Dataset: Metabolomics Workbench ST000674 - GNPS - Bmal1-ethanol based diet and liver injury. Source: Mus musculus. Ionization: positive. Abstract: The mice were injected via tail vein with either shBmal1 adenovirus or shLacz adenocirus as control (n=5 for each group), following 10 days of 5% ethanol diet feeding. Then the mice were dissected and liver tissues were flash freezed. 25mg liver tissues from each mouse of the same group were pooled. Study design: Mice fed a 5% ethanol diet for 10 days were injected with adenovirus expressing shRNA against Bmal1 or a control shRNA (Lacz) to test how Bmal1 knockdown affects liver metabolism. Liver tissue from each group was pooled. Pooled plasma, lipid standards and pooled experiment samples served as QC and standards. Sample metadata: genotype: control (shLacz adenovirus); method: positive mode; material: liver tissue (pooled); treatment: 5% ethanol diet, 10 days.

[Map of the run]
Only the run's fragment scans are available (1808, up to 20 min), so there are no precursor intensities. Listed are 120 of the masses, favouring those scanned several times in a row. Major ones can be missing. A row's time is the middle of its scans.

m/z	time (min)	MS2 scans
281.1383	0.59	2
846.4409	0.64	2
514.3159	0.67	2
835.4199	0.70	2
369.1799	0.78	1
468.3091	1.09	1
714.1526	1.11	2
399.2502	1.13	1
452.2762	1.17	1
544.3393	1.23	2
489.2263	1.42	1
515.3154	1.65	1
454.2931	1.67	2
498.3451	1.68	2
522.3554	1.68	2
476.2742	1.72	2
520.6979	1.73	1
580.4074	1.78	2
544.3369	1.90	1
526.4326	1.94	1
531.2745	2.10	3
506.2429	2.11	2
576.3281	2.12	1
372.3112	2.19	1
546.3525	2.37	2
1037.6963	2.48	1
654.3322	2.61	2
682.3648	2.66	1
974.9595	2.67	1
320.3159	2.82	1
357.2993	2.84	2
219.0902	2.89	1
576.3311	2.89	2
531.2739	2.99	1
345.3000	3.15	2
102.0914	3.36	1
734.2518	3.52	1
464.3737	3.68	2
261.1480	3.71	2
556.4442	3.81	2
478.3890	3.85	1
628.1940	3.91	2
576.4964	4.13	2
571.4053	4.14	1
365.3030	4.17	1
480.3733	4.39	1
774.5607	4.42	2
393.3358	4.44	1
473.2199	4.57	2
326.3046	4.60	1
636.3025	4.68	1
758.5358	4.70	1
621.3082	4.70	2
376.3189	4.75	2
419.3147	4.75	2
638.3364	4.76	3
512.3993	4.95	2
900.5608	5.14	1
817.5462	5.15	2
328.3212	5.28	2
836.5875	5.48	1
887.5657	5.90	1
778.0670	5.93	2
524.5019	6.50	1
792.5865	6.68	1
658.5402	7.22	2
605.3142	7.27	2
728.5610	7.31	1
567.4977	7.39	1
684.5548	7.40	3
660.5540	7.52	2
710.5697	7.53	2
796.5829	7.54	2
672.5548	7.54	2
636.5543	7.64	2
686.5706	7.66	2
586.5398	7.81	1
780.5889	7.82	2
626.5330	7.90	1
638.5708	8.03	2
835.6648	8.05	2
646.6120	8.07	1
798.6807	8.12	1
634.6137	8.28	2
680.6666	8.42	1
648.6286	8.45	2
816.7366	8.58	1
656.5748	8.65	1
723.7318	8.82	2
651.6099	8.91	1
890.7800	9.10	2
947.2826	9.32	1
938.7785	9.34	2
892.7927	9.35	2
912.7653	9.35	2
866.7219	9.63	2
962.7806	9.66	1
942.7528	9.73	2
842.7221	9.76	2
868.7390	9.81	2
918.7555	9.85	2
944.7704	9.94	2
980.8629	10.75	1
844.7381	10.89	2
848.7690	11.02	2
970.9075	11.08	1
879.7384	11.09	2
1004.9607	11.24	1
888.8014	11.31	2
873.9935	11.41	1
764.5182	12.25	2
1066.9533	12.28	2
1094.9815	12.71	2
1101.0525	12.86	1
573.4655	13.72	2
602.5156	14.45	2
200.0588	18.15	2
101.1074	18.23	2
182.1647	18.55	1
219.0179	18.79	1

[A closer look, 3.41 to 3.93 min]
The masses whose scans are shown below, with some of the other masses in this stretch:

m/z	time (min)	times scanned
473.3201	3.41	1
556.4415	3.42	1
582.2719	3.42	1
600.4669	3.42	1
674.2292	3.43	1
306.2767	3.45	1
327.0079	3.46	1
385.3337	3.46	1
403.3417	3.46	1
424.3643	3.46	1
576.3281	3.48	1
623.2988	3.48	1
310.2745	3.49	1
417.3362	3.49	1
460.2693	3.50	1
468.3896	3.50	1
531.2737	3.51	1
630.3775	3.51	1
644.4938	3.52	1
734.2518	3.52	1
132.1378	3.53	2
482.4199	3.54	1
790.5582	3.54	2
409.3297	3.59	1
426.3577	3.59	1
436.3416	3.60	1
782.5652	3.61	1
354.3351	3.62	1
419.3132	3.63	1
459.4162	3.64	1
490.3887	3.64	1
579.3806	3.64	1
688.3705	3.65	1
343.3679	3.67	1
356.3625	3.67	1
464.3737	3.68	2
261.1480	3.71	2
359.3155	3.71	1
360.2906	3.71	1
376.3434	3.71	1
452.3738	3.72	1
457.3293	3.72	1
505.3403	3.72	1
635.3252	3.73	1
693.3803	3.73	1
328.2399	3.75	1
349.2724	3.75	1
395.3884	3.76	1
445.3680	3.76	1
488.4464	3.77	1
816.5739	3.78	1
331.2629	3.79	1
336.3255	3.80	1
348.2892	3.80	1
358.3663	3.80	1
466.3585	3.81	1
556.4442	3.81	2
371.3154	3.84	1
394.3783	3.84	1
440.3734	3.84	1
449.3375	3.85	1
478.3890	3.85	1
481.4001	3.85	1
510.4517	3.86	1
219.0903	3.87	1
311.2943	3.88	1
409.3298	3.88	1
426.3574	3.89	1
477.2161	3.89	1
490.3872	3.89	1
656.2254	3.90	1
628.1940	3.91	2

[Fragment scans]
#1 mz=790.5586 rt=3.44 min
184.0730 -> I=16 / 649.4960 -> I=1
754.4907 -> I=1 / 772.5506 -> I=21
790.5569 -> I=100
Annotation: Ion formula probably C42H81NO10P+.
Fragment ions: 184.0730: C5H15NO4P+ | 649.4960: C39H70O5P+ | 772.5506: C42H79NO9P+ | 790.5569: C42H81NO10P+ (precursor)

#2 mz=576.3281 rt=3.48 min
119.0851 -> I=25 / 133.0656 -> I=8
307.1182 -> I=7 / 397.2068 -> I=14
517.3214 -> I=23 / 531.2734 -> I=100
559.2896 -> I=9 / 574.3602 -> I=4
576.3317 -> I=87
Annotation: Mass differences fit C2H7N to 531.2734. Low-mass fragments fit 119.0851 C9H11+.

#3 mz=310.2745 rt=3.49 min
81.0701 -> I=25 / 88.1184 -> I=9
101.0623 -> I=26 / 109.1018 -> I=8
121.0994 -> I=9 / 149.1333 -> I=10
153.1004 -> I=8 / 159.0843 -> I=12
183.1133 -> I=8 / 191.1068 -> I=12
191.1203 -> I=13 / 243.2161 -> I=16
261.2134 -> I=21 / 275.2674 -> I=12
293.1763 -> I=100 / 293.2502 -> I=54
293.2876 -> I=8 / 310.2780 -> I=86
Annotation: Mass differences fit NH3 to 293.2502. Low-mass fragments fit 149.1333 C11H17+, 109.1018 C8H13+, 81.0701 C6H9+.

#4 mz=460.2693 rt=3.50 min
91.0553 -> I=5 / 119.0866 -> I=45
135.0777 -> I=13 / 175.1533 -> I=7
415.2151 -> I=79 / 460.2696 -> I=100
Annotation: Ion formula probably C26H38NO6+.
Fragment ions: 91.0553: C7H7+ | 119.0866: C9H11+ | 415.2151: C24H31O6+ | 460.2696: C26H38NO6+ (precursor)

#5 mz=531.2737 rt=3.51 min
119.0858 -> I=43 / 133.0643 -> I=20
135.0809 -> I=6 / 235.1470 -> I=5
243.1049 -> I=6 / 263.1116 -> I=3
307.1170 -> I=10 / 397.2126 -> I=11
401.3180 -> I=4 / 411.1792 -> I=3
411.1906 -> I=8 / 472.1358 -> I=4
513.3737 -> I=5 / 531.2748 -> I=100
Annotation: Ion formula probably C33H39O6+. Another ion of the same compound would help confirm this.
Fragment ions: 119.0858: C9H11+ | 133.0643: C9H9O+ | 135.0809: C9H11O+ | 235.1470: C18H19+ | 307.1170: C16H19O6+ | 411.1792: C24H27O6+ | 531.2748: C33H39O6+ (precursor)

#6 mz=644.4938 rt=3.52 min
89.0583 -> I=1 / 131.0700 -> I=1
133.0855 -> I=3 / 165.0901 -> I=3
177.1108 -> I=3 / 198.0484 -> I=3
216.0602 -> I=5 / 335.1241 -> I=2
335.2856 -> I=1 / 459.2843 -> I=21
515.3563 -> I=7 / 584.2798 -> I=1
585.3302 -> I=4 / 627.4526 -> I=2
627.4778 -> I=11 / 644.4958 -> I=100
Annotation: Ion formula probably C32H70NO11+. The call may need more than this one scan.

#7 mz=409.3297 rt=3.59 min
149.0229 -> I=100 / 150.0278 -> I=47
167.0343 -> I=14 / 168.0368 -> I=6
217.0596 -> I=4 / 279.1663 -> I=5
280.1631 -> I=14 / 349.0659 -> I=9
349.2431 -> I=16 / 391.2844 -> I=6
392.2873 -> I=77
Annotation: Ion formula probably C25H45O4+. Another ion of the same compound would help confirm this.

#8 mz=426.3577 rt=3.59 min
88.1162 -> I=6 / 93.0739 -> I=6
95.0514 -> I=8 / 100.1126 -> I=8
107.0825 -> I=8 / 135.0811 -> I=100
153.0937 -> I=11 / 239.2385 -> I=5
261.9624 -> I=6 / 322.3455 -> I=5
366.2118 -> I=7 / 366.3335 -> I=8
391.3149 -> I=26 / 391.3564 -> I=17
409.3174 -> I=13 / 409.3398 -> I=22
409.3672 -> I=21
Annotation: Low-mass fragments fit 135.0811 C9H11O+, 100.1126 C6H14N+. Ranked ion formulas (unconfirmed): C25H48NO4+, score 0.26.

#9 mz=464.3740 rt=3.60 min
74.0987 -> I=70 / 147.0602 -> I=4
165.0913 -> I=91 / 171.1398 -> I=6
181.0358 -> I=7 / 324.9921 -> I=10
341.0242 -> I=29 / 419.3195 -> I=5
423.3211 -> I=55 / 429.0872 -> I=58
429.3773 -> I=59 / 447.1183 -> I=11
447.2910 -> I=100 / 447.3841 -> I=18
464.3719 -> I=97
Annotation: Likely siloxane background ion. A better scan would help confirm this.

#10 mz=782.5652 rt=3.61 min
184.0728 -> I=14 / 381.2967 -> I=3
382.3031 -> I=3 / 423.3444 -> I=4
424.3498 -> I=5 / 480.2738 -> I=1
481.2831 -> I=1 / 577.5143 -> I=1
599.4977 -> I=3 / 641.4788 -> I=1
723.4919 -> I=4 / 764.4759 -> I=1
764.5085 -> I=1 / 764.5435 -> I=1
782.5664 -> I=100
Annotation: Ion formula probably C42H82NNaO8P+. Likely class: Glycerophospholipids.
Fragment ions: 381.2967: C21H42NaO4+ | 423.3444: C24H48NaO4+ | 723.4919: C39H73NaO8P+ | 782.5664: C42H82NNaO8P+ (precursor)

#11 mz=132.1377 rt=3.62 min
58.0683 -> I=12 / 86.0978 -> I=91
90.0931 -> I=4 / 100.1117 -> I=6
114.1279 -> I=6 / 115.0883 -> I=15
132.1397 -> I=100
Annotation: Ion formula probably C7H18NO+. The call may need more than this one scan.

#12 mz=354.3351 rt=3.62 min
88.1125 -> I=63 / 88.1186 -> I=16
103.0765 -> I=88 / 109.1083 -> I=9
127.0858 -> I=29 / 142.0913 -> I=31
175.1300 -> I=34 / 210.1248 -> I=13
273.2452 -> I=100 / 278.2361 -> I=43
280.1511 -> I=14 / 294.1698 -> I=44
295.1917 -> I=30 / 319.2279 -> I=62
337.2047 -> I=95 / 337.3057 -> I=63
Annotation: Low-mass fragments fit 103.0765 C5H11O2+, 88.1125 C5H14N+.

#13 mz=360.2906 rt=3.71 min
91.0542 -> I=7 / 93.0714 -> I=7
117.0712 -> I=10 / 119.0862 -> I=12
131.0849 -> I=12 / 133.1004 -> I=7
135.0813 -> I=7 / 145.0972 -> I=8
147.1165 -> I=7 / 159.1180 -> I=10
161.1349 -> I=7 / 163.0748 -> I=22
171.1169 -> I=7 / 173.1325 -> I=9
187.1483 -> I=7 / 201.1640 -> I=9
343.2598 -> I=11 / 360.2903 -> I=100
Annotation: Composition C23H38NO2+; not identified further.
Fragment ions: 91.0542: C7H7+ | 117.0712: C9H9+ | 119.0862: C9H11+ | 131.0849: C10H11+ | 133.1004: C10H13+ | 135.0813: C9H11O+ | 147.1165: C11H15+ | 159.1180: C12H15+ | 163.0748: C10H11O2+ | 171.1169: C13H15+ | 173.1325: C13H17+ | 187.1483: C14H19+ | 201.1640: C15H21+ | 360.2903: C23H38NO2+ (precursor)

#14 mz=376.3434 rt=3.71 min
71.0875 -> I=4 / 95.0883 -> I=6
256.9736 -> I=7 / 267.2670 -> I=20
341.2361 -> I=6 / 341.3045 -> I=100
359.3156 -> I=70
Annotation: Ion formula probably C21H46NO4+. Another ion of the same compound would help confirm this.
Fragment ions: 341.3045: C21H41O3+ | 359.3156: C21H43O4+

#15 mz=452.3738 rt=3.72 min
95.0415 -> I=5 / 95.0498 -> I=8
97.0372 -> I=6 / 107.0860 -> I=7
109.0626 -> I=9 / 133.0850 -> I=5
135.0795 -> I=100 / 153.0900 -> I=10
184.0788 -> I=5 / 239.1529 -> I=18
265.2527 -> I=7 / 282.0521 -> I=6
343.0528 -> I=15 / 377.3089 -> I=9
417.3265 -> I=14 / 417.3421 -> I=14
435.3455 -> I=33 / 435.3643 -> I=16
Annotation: Low-mass fragments fit 107.0860 C8H11+, 95.0498 C6H7O+.

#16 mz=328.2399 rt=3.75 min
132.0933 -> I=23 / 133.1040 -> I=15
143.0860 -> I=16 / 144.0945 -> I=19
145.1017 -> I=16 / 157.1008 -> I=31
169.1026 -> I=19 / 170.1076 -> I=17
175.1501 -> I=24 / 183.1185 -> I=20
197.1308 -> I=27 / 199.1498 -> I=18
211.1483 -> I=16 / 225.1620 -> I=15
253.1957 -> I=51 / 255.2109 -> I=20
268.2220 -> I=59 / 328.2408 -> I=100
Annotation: Low-mass fragments fit 169.1026 C13H13+, 145.1017 C11H13+, 143.0860 C11H11+.

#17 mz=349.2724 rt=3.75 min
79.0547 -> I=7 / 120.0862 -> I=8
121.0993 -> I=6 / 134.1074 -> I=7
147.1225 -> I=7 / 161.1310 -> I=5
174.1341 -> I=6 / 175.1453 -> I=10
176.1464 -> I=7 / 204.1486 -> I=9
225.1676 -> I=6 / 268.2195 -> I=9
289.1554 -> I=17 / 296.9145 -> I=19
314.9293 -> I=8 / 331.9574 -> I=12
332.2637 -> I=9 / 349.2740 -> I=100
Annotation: Ion formula probably C22H37O3+.

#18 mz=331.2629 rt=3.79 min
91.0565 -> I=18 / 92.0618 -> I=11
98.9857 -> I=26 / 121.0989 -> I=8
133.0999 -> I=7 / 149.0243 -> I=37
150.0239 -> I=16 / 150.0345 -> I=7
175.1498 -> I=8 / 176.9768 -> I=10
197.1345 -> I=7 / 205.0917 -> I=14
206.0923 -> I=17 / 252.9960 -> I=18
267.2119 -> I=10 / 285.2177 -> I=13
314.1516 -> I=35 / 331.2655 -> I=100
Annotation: Ion formula probably C22H35O2+. Another ion of the same compound would help confirm this.

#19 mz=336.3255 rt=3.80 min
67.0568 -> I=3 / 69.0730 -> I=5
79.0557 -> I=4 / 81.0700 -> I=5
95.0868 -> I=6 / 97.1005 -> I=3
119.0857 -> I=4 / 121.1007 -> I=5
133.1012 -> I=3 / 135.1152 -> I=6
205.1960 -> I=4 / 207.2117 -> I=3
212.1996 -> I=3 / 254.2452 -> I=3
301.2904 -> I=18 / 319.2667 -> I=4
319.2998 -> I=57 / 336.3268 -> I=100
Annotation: Composition C22H42NO+; not identified further.
Fragment ions: 81.0700: C6H9+ | 95.0868: C7H11+ | 97.1005: C7H13+ | 119.0857: C9H11+ | 121.1007: C9H13+ | 133.1012: C10H13+ | 205.1960: C15H25+ | 207.2117: C15H27+ | 301.2904: C22H37+ | 319.2998: C22H39O+ | 336.3268: C22H42NO+ (precursor)

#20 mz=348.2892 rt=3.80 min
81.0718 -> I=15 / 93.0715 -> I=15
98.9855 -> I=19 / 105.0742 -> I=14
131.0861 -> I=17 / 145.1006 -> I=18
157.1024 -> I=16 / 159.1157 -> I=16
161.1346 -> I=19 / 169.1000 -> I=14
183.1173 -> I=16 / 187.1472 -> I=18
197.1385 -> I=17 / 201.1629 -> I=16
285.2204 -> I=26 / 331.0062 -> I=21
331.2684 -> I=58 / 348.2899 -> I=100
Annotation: Composition C22H38NO2+; not identified further.

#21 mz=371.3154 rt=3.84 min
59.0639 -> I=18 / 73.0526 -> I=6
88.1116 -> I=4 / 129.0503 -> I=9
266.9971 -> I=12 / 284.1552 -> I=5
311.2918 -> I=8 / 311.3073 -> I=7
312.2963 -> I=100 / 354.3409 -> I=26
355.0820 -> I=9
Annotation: Ion formula probably C22H43O4+. A better scan would help confirm this.

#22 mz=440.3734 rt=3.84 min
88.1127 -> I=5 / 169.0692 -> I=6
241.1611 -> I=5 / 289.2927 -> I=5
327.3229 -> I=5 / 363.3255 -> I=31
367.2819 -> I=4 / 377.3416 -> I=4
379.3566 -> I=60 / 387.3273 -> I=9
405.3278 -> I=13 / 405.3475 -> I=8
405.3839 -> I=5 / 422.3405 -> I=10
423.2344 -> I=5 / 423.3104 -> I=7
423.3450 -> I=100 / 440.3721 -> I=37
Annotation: Ion formula probably C26H50NO4+.
Fragment ions: 363.3255: C24H43O2+ | 377.3416: C25H45O2+ | 379.3566: C25H47O2+ | 387.3273: C26H43O2+ | 423.3450: C26H47O4+ | 440.3721: C26H50NO4+ (precursor)

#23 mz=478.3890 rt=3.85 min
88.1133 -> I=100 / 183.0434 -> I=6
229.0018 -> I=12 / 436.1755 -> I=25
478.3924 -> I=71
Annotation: Low-mass fragments fit 88.1133 C5H14N+. Ranked ion formulas (unconfirmed): C29H52NO4+, score 0.48.

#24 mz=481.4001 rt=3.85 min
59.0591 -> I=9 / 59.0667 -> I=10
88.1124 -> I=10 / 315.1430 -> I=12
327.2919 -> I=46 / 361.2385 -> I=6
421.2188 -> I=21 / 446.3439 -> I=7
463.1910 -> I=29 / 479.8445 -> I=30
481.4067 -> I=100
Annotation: Ion formula probably C28H53N2O4+. Another ion of the same compound would help confirm this.

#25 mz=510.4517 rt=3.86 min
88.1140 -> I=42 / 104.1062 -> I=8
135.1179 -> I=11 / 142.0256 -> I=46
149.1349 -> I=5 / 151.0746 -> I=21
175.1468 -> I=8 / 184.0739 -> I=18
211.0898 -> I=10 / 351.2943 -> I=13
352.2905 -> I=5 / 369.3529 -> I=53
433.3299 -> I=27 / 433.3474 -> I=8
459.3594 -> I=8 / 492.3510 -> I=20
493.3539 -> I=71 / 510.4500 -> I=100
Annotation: Low-mass fragments fit 135.1179 C10H15+, 104.1062 C5H14NO+.

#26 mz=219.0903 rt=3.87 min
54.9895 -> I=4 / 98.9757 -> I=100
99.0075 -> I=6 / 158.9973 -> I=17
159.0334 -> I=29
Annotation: Likely metal adduct ion.

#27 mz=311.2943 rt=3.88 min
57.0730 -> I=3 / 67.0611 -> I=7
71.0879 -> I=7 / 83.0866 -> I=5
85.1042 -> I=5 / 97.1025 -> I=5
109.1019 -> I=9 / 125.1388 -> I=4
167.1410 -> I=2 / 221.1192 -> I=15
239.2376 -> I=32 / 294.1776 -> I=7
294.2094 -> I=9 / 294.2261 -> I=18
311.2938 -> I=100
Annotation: Likely formula C20H38O2 ([M+H]+, ion C20H39O2+).

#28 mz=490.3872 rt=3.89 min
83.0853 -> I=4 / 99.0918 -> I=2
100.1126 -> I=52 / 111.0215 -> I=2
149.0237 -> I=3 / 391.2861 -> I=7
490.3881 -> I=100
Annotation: Likely formula C30H51NO4 ([M+H]+, ion C30H52NO4+).
Fragment ions: 83.0853: C6H11+ | 100.1126: C6H14N+ | 149.0237: C8H5O3+ | 391.2861: C24H39O4+ | 490.3881: C30H52NO4+ (precursor)

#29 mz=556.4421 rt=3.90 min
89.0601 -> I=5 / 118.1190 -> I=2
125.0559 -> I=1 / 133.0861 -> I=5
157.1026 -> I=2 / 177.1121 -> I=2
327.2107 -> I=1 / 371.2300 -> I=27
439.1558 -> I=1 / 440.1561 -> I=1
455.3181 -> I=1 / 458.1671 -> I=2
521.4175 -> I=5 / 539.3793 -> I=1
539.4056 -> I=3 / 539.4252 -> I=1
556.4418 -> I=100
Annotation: Ion formula probably C28H62NO9+. The call may need more than this one scan.
Fragment ions: 89.0601: C4H9O2+ | 133.0861: C6H13O3+ | 157.1026: C12H13+ | 177.1121: C8H17O4+ | 371.2300: C16H35O9+ | 556.4418: C28H62NO9+ (precursor)
Chance of each structure for C28H58O9 [M+NH4]+: Octaethylene glycol monododecyl ether, CCCCCCCCCCCCOCCOCCOCCOCCOCCOCCOCCOCCO: 0.32 | other: 0.68

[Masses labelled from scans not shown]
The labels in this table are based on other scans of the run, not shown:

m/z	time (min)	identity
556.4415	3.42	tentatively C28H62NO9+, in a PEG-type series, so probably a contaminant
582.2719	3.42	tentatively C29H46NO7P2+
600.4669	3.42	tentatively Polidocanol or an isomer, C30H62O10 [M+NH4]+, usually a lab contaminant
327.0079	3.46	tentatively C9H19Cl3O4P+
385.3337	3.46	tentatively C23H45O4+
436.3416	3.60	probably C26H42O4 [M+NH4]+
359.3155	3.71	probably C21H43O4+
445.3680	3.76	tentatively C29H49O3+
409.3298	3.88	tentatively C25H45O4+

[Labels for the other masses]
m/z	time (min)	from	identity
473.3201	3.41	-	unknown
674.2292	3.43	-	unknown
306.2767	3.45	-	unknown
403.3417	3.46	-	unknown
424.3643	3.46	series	probably an ethoxylated polymer, in a series with steps of C2H4O
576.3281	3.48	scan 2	unknown
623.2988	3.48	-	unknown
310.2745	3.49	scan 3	unknown
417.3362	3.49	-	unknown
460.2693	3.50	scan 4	tentatively C26H38NO6+
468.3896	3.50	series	probably an ethoxylated polymer, in a series with steps of C2H4O
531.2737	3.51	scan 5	tentatively C33H39O6+
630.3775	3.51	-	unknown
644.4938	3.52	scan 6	tentatively C32H70NO11+, in a PEG-type series, so probably a contaminant
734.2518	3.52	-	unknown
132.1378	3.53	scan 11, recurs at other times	tentatively C7H18NO+ (perhaps background, or a peak's tail)
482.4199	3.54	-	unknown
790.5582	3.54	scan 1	tentatively C42H81NO10P+
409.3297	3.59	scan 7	tentatively C25H45O4+
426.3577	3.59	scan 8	unknown
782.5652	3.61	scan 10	tentatively C42H82NNaO8P+
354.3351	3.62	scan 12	unknown
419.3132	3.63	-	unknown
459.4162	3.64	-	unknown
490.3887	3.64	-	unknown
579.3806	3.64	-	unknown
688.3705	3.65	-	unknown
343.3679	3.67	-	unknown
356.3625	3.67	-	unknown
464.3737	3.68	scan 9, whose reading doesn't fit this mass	unknown
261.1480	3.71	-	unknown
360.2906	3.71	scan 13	C23H38NO2+
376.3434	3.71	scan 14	tentatively C21H46NO4+
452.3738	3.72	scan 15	unknown
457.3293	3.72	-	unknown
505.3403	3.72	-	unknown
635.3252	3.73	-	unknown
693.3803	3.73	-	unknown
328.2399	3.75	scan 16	unknown
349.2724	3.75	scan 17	tentatively C22H37O3+
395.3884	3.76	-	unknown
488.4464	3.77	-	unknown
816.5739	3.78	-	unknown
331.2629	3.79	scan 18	tentatively C22H35O2+
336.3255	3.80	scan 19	C22H42NO+
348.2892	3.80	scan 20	probably C22H38NO2+
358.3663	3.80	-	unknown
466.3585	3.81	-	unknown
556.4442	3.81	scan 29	tentatively C28H62NO9+, in a PEG-type series, so probably a contaminant
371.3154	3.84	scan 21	tentatively C22H43O4+
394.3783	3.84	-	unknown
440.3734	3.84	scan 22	tentatively C26H50NO4+
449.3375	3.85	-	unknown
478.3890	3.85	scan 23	unknown
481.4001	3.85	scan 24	tentatively C28H53N2O4+
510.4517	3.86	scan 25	unknown
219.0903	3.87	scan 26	probably a metal adduct ion
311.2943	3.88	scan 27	probably C20H38O2 [M+H]+
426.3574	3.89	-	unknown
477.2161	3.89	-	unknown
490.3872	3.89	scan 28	probably C30H51NO4 [M+H]+
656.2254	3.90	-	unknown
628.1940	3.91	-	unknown